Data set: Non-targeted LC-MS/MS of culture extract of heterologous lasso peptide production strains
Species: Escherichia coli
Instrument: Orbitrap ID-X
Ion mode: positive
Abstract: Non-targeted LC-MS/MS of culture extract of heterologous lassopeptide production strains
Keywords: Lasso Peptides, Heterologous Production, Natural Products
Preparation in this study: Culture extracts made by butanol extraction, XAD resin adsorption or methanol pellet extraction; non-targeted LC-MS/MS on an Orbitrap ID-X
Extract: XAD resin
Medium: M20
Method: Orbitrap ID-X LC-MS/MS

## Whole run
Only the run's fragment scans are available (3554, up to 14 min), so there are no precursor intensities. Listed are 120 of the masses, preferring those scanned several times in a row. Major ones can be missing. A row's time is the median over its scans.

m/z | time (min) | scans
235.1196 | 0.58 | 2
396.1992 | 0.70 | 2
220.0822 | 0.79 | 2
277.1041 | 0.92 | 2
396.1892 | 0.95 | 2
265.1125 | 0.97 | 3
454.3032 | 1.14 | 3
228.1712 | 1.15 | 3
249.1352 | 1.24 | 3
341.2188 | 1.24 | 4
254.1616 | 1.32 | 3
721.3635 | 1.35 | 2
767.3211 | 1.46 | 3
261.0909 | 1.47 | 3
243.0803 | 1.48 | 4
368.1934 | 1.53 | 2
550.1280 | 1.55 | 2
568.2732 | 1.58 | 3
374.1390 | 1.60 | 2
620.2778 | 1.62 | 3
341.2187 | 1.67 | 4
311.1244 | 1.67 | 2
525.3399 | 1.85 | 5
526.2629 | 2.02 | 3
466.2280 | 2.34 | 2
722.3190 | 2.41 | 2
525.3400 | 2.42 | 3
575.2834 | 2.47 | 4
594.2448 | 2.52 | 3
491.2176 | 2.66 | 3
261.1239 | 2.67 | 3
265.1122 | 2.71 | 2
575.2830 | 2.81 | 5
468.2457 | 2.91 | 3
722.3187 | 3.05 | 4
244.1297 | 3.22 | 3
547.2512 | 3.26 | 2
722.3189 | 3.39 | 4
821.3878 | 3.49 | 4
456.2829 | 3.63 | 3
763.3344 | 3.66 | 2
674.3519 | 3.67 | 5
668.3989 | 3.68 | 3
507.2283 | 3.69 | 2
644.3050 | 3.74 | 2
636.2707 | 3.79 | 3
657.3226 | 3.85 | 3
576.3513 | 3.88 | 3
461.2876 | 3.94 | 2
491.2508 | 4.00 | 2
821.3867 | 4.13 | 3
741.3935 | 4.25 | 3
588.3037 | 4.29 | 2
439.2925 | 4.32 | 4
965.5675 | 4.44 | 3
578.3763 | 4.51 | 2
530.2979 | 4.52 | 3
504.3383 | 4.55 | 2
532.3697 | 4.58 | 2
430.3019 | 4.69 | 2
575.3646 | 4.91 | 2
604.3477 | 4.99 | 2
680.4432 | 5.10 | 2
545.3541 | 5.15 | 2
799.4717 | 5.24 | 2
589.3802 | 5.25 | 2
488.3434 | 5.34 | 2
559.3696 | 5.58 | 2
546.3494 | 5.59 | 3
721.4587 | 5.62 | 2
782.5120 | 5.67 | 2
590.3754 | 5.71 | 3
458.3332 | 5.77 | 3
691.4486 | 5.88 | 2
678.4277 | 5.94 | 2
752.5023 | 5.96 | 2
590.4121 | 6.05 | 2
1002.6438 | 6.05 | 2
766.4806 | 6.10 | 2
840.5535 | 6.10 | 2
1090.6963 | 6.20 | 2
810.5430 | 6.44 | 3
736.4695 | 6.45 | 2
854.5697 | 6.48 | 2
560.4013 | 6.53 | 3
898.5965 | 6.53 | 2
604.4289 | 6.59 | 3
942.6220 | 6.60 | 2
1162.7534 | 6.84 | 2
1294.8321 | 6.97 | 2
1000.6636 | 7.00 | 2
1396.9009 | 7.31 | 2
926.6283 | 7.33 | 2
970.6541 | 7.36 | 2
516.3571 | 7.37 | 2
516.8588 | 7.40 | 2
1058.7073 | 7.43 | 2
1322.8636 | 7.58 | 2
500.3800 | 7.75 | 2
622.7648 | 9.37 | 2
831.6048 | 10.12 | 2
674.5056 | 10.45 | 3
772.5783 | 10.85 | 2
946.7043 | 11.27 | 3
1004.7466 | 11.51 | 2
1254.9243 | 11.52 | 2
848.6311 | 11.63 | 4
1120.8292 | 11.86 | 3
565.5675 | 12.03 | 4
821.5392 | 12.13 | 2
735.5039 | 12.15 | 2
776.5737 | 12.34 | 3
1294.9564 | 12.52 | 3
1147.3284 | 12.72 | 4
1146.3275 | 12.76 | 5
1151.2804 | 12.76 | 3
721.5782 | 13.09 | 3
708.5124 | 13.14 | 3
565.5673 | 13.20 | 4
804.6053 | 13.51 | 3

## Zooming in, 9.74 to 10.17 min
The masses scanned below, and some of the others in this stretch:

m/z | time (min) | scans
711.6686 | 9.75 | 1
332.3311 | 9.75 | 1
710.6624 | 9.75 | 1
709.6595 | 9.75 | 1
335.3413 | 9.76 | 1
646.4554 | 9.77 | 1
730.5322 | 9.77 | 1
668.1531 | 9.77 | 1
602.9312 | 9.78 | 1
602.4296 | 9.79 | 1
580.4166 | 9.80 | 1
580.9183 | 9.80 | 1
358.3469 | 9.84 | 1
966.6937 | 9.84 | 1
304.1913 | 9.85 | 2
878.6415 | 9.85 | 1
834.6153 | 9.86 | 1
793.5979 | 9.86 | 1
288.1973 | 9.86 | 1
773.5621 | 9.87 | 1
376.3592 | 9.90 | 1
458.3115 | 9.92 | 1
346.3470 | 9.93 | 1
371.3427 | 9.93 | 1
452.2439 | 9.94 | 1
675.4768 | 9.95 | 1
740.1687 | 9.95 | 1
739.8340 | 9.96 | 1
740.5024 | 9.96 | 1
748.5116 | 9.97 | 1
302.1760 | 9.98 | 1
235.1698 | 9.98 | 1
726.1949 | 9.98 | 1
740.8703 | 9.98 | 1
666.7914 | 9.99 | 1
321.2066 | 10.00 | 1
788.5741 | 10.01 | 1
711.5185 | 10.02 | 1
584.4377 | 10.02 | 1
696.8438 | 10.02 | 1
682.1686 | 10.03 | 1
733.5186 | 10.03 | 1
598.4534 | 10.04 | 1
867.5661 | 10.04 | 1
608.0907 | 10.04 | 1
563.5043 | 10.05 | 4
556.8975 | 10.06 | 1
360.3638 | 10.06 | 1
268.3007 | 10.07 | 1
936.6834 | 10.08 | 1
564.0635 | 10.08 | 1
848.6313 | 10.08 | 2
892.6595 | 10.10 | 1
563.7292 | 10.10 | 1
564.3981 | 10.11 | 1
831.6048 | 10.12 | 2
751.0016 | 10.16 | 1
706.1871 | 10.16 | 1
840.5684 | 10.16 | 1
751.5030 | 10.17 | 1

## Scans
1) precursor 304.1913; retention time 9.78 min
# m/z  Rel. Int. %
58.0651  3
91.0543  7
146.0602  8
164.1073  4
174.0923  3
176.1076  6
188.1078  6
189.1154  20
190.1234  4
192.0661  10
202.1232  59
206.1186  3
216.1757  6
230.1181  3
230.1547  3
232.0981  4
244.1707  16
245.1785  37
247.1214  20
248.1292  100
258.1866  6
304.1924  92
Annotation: Ion formula C18H26NO3+; adduct and structure open.
Fragment ions: m/z 304.1924 precursor | m/z 248.1292 C14H18NO3+ (loss of C4H8) | m/z 247.1214 C14H17NO3+• | m/z 245.1785 C16H23NO+• | m/z 216.1757 C15H22N+ (loss of C3H4O3) | m/z 202.1232 C13H16NO+ | m/z 192.0661 C10H10NO3+ | m/z 190.1234 C12H16NO+ | m/z 189.1154 C12H15NO+• | m/z 188.1078 C12H14NO+ | m/z 176.1076 C11H14NO+ | m/z 146.0602 C9H8NO+ | m/z 91.0543 C7H7+

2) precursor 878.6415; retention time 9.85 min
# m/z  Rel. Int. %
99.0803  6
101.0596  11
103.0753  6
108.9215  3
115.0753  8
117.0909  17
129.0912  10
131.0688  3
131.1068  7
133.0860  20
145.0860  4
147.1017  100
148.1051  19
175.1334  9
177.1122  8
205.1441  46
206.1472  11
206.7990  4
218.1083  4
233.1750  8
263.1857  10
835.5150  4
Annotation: Ion formula probably C43H92NO16+.
Ranked candidates for C43H88O16 [M+NH4]+: CC(CO)OCC(C)OCC(C)OCC(C)OCC(C)OCC(C)OCC(C)OCC(C)OCC(C)OCC(C)OCC(C)OCC(C)OCC(C)OCCOCCO (in silico): 0.11 | COCC(O)COC(C)COC(C)COC(C)COC(C)COC(C)COC(C)COC(C)COC(C)COC(C)COC(C)COC(C)COC(C)COC(C)CO: 0.04 | other: 0.85
Fragment ions: m/z 263.1857 C13H27O5+ | m/z 233.1750 C12H25O4+ | m/z 205.1441 C10H21O4+ | m/z 177.1122 C8H17O4+ | m/z 175.1334 C9H19O3+ | m/z 147.1017 C7H15O3+ | m/z 131.1068 C7H15O2+ | m/z 129.0912 C7H13O2+ | m/z 117.0909 C6H13O2+ | m/z 115.0753 C6H11O2+ | m/z 103.0753 C5H11O2+ | m/z 101.0596 C5H9O2+ | m/z 99.0803 C6H11O+

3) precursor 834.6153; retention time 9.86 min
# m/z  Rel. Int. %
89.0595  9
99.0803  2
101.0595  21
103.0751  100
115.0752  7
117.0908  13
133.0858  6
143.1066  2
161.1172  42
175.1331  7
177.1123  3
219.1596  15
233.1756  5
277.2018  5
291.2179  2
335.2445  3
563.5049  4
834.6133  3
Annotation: Ion formula probably C41H88NO15+.
Ranked candidates for C41H84O15 [M+NH4]+: CCOCC(O)COC(C)COC(C)COC(C)COC(C)COC(C)COC(C)COC(C)COC(C)COC(C)COC(C)COC(C)COC(C)CO: 0.11 | CC(O)COC(C)COC(C)COC(C)COC(C)COC(C)COC(C)COC(C)COC(C)COC(C)COC(C)COC(C)COC(C)COCCO (in silico): 0.09 | CC(CO)OCC(C)OCC(C)OCC(C)OCC(C)OCC(C)OCC(C)OCC(C)OCC(C)OCC(C)OCC(C)OCC(C)OCC(C)OCCO (in silico): 0.04 | other: 0.76
Fragment ions: m/z 834.6133 precursor | m/z 277.2018 C14H29O5+ | m/z 233.1756 C12H25O4+ | m/z 219.1596 C11H23O4+ | m/z 175.1331 C9H19O3+ | m/z 161.1172 C8H17O3+ | m/z 117.0908 C6H13O2+ | m/z 115.0752 C6H11O2+ | m/z 103.0751 C5H11O2+ | m/z 101.0595 C5H9O2+ | m/z 89.0595 C4H9O2+

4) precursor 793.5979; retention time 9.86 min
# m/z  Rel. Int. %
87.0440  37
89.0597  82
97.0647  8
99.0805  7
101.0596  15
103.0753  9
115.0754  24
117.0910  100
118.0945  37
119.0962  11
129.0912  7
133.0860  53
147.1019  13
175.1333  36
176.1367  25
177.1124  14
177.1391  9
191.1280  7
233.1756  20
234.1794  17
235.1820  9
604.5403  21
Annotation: By mass alone: 147.1019 C7H15O3+, 129.0912 C7H13O2+, 117.0910 C6H13O2+, 115.0754 C6H11O2+, 103.0753 C5H11O2+, 101.0596 C5H9O2+, 99.0805 C6H11O+, 97.0647 C6H9O+, 89.0597 C4H9O2+, 87.0440 C4H7O2+.

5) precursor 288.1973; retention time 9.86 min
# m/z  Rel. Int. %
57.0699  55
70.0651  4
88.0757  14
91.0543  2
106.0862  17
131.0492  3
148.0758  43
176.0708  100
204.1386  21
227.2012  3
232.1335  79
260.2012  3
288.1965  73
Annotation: Ion formula C18H26NO2+; adduct and structure open.
Fragment ions: m/z 288.1965 precursor | m/z 232.1335 C14H18NO2+ (loss of C4H8) | m/z 204.1386 C13H18NO+ (loss of C5H8O) | m/z 176.0708 C10H10NO2+ | m/z 148.0758 C9H10NO+ | m/z 106.0862 C4H12NO2+ | m/z 88.0757 C4H10NO+ | m/z 57.0699 C4H9+

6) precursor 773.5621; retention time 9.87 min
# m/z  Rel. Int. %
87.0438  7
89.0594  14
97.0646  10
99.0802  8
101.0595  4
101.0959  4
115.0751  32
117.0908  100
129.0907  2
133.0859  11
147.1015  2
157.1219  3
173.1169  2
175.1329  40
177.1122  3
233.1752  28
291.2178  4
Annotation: [M+H]+ of C39H80O14; best candidate, uncertain: CC(O)COC(C)COC(C)COC(C)COC(C)COC(C)COC(C)COC(C)COC(C)COC(C)COC(C)COC(C)COC(C)CO. Class: Organooxygen compounds.
Ranked candidates for C39H80O14 [M+H]+: CC(O)COC(C)COC(C)COC(C)COC(C)COC(C)COC(C)COC(C)COC(C)COC(C)COC(C)COC(C)COC(C)CO: 0.63 | other: 0.37
Fragment ions: m/z 233.1752 C12H25O4+ | m/z 175.1329 C9H19O3+ | m/z 117.0908 C6H13O2+ | m/z 115.0751 C6H11O2+ | m/z 101.0959 C6H13O+ | m/z 99.0802 C6H11O+ | m/z 97.0646 C6H9O+ | m/z 89.0594 C4H9O2+ | m/z 87.0438 C4H7O2+

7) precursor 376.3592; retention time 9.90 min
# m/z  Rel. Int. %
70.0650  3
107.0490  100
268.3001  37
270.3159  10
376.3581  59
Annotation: C25H46NO+; most likely C25H46NO as [M]+. No structure assigned.
Ranked candidates: CCCCCCCCCCCCCCCC[N+](C)(C)Cc1cccc(O)c1 as [M]+ (in silico): 0.13 | 4-[(octadecylamino)methyl]phenol, CCCCCCCCCCCCCCCCCCNCc1ccc(O)cc1 as [M+H]+: 0.10 | other: 0.77
Fragment ions: m/z 376.3581 precursor | m/z 270.3159 C18H40N+ | m/z 268.3001 C18H38N+ | m/z 107.0490 C7H7O+

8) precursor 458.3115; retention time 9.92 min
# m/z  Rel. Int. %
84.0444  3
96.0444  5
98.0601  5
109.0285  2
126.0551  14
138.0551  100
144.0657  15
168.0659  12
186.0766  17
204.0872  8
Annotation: Ion formula C24H44NO7+; adduct and structure open.
Fragment ions: m/z 204.0872 C8H14NO5+ | m/z 186.0766 C8H12NO4+ | m/z 168.0659 C8H10NO3+ | m/z 144.0657 C6H10NO3+ | m/z 138.0551 C7H8NO2+ | m/z 126.0551 C6H8NO2+ | m/z 98.0601 C5H8NO+ | m/z 96.0444 C5H6NO+

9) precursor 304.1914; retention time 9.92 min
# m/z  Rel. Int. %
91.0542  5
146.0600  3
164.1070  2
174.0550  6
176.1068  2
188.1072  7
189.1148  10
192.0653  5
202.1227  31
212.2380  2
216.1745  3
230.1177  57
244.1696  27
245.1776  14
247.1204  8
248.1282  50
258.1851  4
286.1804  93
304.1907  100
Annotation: Ion formula C18H26NO3+; adduct and structure open.
Fragment ions: m/z 304.1907 precursor | m/z 286.1804 C18H24NO2+ (loss of H2O) | m/z 258.1851 C17H24NO+ (loss of CH2O2) | m/z 248.1282 C14H18NO3+ (loss of C4H8) | m/z 245.1776 C16H23NO+• | m/z 244.1696 C16H22NO+ (loss of C2H4O2) | m/z 230.1177 C14H16NO2+ (loss of C4H10O) | m/z 202.1227 C13H16NO+ | m/z 192.0653 C10H10NO3+ | m/z 189.1148 C12H15NO+• | m/z 188.1072 C12H14NO+ | m/z 174.0550 C10H8NO2+ | m/z 91.0542 C7H7+

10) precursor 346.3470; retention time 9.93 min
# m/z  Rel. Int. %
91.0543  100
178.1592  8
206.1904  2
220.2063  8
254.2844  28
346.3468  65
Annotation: C24H44N+; most likely C24H44N as [M]+. No structure assigned. Class: Benzene and substituted derivatives.
Ranked candidates for C24H44N [M]+: benzyl-dimethyl-pentadecylazanium, CCCCCCCCCCCCCCC[N+](C)(C)Cc1ccccc1: 0.45 | benzyl-bis(2-ethylhexyl)-methylazanium, CCCCC(CC)C[N+](C)(Cc1ccccc1)CC(CC)CCCC: 0.03 | other: 0.52
Fragment ions: m/z 346.3468 precursor | m/z 254.2844 C17H36N+ (loss of C7H8) | m/z 220.2063 C15H26N+ | m/z 178.1592 C12H20N+ | m/z 91.0543 C7H7+

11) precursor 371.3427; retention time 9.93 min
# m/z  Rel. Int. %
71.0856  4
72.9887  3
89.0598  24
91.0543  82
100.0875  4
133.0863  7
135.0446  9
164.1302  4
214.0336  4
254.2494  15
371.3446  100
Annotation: Candidate ion formulas, none certain: C25H43N2+, score 0.15. By mass alone: 91.0543 C7H7+, 89.0598 C4H9O2+, 71.0856 C5H11+.

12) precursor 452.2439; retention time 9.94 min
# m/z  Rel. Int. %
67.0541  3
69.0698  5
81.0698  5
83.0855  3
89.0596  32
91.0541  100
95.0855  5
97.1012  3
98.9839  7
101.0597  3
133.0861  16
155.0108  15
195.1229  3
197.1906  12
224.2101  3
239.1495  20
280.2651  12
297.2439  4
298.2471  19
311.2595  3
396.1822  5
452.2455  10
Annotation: By mass alone: 95.0855 C7H11+, 91.0541 C7H7+, 89.0596 C4H9O2+.

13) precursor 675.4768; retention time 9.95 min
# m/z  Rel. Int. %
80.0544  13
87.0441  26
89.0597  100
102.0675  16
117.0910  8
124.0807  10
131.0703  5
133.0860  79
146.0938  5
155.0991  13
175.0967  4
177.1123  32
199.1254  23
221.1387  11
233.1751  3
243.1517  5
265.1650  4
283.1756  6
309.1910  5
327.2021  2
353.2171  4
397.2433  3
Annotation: By mass alone: 131.0703 C6H11O3+, 117.0910 C6H13O2+, 89.0597 C4H9O2+, 87.0441 C4H7O2+.

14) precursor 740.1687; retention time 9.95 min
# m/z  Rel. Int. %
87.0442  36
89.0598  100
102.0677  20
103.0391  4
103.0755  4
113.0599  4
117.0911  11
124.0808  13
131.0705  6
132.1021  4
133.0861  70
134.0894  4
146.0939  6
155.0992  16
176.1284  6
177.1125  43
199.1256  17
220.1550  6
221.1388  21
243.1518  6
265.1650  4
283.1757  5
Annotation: By mass alone: 131.0705 C6H11O3+, 117.0911 C6H13O2+, 89.0598 C4H9O2+, 87.0442 C4H7O2+.

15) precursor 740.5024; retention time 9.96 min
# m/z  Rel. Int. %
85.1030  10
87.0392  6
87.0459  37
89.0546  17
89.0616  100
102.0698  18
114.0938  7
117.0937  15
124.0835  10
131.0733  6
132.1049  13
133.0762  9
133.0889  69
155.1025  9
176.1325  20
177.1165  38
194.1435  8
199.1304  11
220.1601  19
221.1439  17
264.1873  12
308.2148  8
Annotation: No annotation.

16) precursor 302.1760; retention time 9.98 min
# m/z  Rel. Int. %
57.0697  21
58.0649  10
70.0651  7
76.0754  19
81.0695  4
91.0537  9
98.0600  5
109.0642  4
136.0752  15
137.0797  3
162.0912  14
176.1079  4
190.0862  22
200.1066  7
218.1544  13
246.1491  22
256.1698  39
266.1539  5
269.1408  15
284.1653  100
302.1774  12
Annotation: Ion formula C18H24NO3+; adduct and structure open.
Fragment ions: m/z 302.1774 precursor | m/z 284.1653 C18H22NO2+ (loss of H2O) | m/z 269.1408 C17H19NO2+• | m/z 266.1539 C18H20NO+ (loss of 2 H2O) | m/z 256.1698 C17H22NO+ (loss of CH2O2) | m/z 246.1491 C15H20NO2+ (loss of C3H4O) | m/z 218.1544 C14H20NO+ (loss of C4H4O2) | m/z 200.1066 C13H14NO+ | m/z 190.0862 C11H12NO2+ | m/z 162.0912 C10H12NO+ | m/z 136.0752 C8H10NO+ | m/z 98.0600 C5H8NO+ | m/z 91.0537 C7H7+ | m/z 81.0695 C6H9+ | m/z 76.0754 C3H10NO+ | m/z 70.0651 C4H8N+ | m/z 58.0649 C3H8N+ | m/z 57.0697 C4H9+

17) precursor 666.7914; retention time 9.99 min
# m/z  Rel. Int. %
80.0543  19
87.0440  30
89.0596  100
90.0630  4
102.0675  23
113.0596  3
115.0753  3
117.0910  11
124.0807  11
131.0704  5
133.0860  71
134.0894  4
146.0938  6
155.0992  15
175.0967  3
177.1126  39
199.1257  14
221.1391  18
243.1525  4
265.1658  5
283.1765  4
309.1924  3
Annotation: By mass alone: 131.0704 C6H11O3+, 117.0910 C6H13O2+, 89.0596 C4H9O2+, 87.0440 C4H7O2+.

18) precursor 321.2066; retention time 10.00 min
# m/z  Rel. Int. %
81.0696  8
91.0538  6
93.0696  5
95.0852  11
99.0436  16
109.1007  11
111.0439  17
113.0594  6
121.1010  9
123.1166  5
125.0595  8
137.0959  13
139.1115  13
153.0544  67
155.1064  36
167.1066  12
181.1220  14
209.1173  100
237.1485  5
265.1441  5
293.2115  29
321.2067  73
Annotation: C19H29O4+; most likely C19H28O4 as [M+H]+. No structure assigned.
Fragment ions: m/z 321.2067 precursor | m/z 293.2115 C18H29O3+ (loss of CO) | m/z 265.1441 C15H21O4+ (loss of C4H8) | m/z 237.1485 C14H21O3+ (loss of C5H8O) | m/z 209.1173 C12H17O3+ | m/z 181.1220 C11H17O2+ | m/z 167.1066 C10H15O2+ | m/z 155.1064 C9H15O2+ | m/z 153.0544 C8H9O3+ | m/z 139.1115 C9H15O+ | m/z 137.0959 C9H13O+ | m/z 125.0595 C7H9O2+ | m/z 123.1166 C9H15+ | m/z 121.1010 C9H13+ | m/z 113.0594 C6H9O2+ | m/z 111.0439 C6H7O2+ | m/z 109.1007 C8H13+ | m/z 99.0436 C5H7O2+ | m/z 95.0852 C7H11+ | m/z 93.0696 C7H9+ | m/z 91.0538 C7H7+ | m/z 81.0696 C6H9+

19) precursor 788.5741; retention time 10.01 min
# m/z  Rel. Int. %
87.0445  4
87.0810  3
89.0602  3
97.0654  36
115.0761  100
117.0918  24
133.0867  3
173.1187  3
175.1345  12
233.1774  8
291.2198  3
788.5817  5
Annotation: Ion formula probably C39H82NO14+.
Ranked candidates for C39H78O14 [M+NH4]+: CC(O)COC(C)COC(C)COC(C)COC(C)COC(C)COC(C)COC(C)COC(C)COC(C)COC(C)COC(C)COCC1CO1 (in silico): 0.16 | other: 0.84
Fragment ions: m/z 788.5817 precursor | m/z 117.0918 C6H13O2+ | m/z 115.0761 C6H11O2+ | m/z 97.0654 C6H9O+

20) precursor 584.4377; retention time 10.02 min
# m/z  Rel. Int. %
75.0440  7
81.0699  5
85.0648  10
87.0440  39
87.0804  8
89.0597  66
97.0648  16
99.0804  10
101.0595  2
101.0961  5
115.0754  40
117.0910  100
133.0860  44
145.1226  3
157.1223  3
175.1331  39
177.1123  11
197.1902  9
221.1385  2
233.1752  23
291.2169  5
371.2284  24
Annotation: C29H62NO10+; most likely C29H58O10 as [M+NH4]+. No structure assigned.
Fragment ions: m/z 371.2284 C16H35O9+ | m/z 291.2169 C15H31O5+ | m/z 233.1752 C12H25O4+ | m/z 197.1902 C13H25O+ | m/z 177.1123 C8H17O4+ | m/z 175.1331 C9H19O3+ | m/z 117.0910 C6H13O2+ | m/z 115.0754 C6H11O2+ | m/z 101.0961 C6H13O+ | m/z 99.0804 C6H11O+ | m/z 97.0648 C6H9O+ | m/z 89.0597 C4H9O2+ | m/z 87.0804 C5H11O+ | m/z 87.0440 C4H7O2+ | m/z 85.0648 C5H9O+ | m/z 81.0699 C6H9+ | m/z 75.0440 C3H7O2+

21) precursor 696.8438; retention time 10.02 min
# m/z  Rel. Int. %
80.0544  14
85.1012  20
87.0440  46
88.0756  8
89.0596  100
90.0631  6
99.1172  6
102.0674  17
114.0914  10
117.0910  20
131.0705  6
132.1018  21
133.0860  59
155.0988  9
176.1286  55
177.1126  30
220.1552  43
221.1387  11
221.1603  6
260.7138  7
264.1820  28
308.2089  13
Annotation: By mass alone: 132.1018 C6H14NO2+, 131.0705 C6H11O3+, 117.0910 C6H13O2+, 114.0914 C6H12NO+, 99.1172 C7H15+, 89.0596 C4H9O2+, 88.0756 C4H10NO+, 87.0440 C4H7O2+, 85.1012 C6H13+.

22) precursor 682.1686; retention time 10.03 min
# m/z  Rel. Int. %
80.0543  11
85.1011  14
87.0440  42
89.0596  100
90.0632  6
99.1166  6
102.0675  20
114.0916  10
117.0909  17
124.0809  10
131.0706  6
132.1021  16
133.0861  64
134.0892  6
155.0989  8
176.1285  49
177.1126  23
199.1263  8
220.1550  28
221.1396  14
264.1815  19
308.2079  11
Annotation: By mass alone: 132.1021 C6H14NO2+, 131.0706 C6H11O3+, 117.0909 C6H13O2+, 114.0916 C6H12NO+, 99.1166 C7H15+, 89.0596 C4H9O2+, 87.0440 C4H7O2+, 85.1011 C6H13+.

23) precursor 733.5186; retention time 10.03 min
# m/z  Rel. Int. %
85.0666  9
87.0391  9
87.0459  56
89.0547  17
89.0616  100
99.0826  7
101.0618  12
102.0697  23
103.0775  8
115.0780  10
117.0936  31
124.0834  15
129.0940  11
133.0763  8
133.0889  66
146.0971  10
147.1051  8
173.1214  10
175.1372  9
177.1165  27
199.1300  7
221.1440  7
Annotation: By mass alone: 146.0971 C10H12N+.

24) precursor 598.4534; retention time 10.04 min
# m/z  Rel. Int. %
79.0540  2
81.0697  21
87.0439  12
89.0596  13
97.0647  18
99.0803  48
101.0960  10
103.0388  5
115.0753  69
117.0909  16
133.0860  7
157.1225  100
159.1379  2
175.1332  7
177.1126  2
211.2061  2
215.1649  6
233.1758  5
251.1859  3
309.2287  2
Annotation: C30H64NO10+; most likely C30H60O10 as [M+NH4]+. No structure assigned.
Ranked candidates for C30H60O10 [M+NH4]+: C=CCOCC(C)OCC(C)OCC(C)OCC(C)OCC(C)OCC(C)OCC(C)OCC(C)OCC(C)O (in silico): 0.16 | C=CCOC(C)COC(C)COC(C)COC(C)COC(C)COC(C)COC(C)COC(C)COC(C)CO (in silico): 0.04 | 1,5,9,13,17,21,25,29,33,37-decaoxacyclotetracontane, C1COCCCOCCCOCCCOCCCOCCCOCCCOCCCOCCCOCCCOC1: 0.03 | other: 0.77
Fragment ions: m/z 233.1758 C12H25O4+ | m/z 215.1649 C12H23O3+ | m/z 175.1332 C9H19O3+ | m/z 157.1225 C9H17O2+ | m/z 117.0909 C6H13O2+ | m/z 115.0753 C6H11O2+ | m/z 103.0388 C4H7O3+ | m/z 101.0960 C6H13O+ | m/z 99.0803 C6H11O+ | m/z 97.0647 C6H9O+ | m/z 89.0596 C4H9O2+ | m/z 87.0439 C4H7O2+ | m/z 81.0697 C6H9+

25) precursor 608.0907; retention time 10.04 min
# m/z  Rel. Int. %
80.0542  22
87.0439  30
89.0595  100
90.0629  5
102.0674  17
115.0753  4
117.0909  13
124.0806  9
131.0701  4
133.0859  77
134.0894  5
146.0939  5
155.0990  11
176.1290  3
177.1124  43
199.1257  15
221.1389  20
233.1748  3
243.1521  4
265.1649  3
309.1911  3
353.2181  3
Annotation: Candidate ion formulas, none certain: C17H28N3O17P2+, score 0.26. By mass alone: 117.0909 C6H13O2+, 89.0595 C4H9O2+, 87.0439 C4H7O2+.

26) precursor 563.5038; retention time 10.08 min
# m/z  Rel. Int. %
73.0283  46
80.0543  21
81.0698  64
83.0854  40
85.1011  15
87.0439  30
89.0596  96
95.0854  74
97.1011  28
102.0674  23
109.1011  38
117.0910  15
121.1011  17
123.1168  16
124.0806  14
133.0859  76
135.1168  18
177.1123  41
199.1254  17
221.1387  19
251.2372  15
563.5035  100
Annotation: Ion formula probably C36H67O4+.
Fragment ions: m/z 563.5035 precursor | m/z 251.2372 C17H31O+ | m/z 135.1168 C10H15+ | m/z 123.1168 C9H15+ | m/z 121.1011 C9H13+ | m/z 117.0910 C6H13O2+ | m/z 109.1011 C8H13+ | m/z 97.1011 C7H13+ | m/z 95.0854 C7H11+ | m/z 87.0439 C4H7O2+ | m/z 85.1011 C6H13+ | m/z 83.0854 C6H11+ | m/z 81.0698 C6H9+ | m/z 73.0283 C3H5O2+

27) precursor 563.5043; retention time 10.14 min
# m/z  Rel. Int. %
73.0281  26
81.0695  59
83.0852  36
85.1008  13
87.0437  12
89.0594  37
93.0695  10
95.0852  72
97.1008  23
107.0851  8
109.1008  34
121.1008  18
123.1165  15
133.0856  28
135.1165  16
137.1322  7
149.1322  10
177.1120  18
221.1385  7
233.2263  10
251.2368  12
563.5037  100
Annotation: Ion formula C36H67O4+; adduct and structure open. Class: Glycerolipids.
Fragment ions: m/z 563.5037 precursor | m/z 251.2368 C17H31O+ | m/z 233.2263 C17H29+ | m/z 149.1322 C11H17+ | m/z 137.1322 C10H17+ | m/z 135.1165 C10H15+ | m/z 123.1165 C9H15+ | m/z 121.1008 C9H13+ | m/z 109.1008 C8H13+ | m/z 107.0851 C8H11+ | m/z 97.1008 C7H13+ | m/z 95.0852 C7H11+ | m/z 93.0695 C7H9+ | m/z 87.0437 C4H7O2+ | m/z 85.1008 C6H13+ | m/z 83.0852 C6H11+ | m/z 81.0695 C6H9+ | m/z 73.0281 C3H5O2+

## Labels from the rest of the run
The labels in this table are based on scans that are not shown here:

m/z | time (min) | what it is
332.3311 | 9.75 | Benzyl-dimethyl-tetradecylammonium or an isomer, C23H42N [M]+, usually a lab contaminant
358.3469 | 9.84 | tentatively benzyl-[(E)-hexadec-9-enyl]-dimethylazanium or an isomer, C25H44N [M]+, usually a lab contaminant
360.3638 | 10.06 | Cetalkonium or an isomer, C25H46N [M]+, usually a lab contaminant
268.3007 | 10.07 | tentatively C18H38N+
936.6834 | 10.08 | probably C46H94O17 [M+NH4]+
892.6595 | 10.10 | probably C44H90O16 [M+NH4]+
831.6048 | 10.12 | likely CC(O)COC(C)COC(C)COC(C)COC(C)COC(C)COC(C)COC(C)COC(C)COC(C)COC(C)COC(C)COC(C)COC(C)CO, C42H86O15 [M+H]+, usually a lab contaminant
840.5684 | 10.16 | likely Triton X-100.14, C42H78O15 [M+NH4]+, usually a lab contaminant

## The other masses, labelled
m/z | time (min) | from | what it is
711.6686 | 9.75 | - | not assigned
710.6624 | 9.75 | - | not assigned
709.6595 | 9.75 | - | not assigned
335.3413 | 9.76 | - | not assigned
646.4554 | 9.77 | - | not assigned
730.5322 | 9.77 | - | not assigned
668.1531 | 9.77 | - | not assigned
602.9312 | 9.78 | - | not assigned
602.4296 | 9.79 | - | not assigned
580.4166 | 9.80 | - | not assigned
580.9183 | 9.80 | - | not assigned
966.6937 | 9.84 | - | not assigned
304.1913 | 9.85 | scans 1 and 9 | C18H26NO3+
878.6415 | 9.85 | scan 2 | tentatively C43H92NO16+
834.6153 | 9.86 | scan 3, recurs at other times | tentatively C41H88NO15+ (perhaps background, or a peak's tail)
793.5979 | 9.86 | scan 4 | not assigned
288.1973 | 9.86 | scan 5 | C18H26NO2+
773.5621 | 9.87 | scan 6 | tentatively CC(O)COC(C)COC(C)COC(C)COC(C)COC(C)COC(C)COC(C)COC(C)COC(C)COC(C)COC(C)COC(C)CO, C39H80O14 [M+H]+, usually a lab contaminant
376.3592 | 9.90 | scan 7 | probably C25H46NO [M]+
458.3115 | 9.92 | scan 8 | C24H44NO7+
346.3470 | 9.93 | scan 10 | probably C24H44N [M]+
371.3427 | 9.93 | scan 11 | not assigned
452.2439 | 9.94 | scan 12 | not assigned
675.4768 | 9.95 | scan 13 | not assigned
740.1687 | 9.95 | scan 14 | not assigned
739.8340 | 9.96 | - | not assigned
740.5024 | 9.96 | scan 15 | not assigned
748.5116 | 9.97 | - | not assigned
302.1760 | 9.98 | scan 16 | C18H24NO3+
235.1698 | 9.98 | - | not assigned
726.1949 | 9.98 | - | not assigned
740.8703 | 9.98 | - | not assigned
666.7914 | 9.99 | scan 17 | not assigned
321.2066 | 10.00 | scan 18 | probably C19H28O4 [M+H]+
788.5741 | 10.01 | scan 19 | tentatively C39H82NO14+
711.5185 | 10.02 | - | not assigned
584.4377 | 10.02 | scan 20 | probably C29H58O10 [M+NH4]+
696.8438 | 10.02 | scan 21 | not assigned
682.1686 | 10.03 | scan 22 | not assigned
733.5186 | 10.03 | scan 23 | not assigned
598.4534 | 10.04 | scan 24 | probably C30H60O10 [M+NH4]+
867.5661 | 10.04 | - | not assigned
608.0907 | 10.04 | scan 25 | not assigned
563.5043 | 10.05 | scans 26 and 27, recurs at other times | tentatively C36H67O4+ (perhaps background, or a peak's tail)
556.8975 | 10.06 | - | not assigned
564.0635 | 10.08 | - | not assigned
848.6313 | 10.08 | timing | probably [M+NH4]+ of the molecule that gives 831.6048 (C42H86O15), usually a lab contaminant
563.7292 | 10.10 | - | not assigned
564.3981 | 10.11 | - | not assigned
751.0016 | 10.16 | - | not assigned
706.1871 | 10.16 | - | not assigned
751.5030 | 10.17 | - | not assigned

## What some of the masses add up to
- At 10.12 min, 2 masses probably come from one molecule, likely CC(O)COC(C)COC(C)COC(C)COC(C)COC(C)COC(C)COC(C)COC(C)COC(C)COC(C)COC(C)COC(C)COC(C)CO (C42H86O15), usually a lab contaminant: 831.6048 [M+H]+ and 848.6313 [M+NH4]+.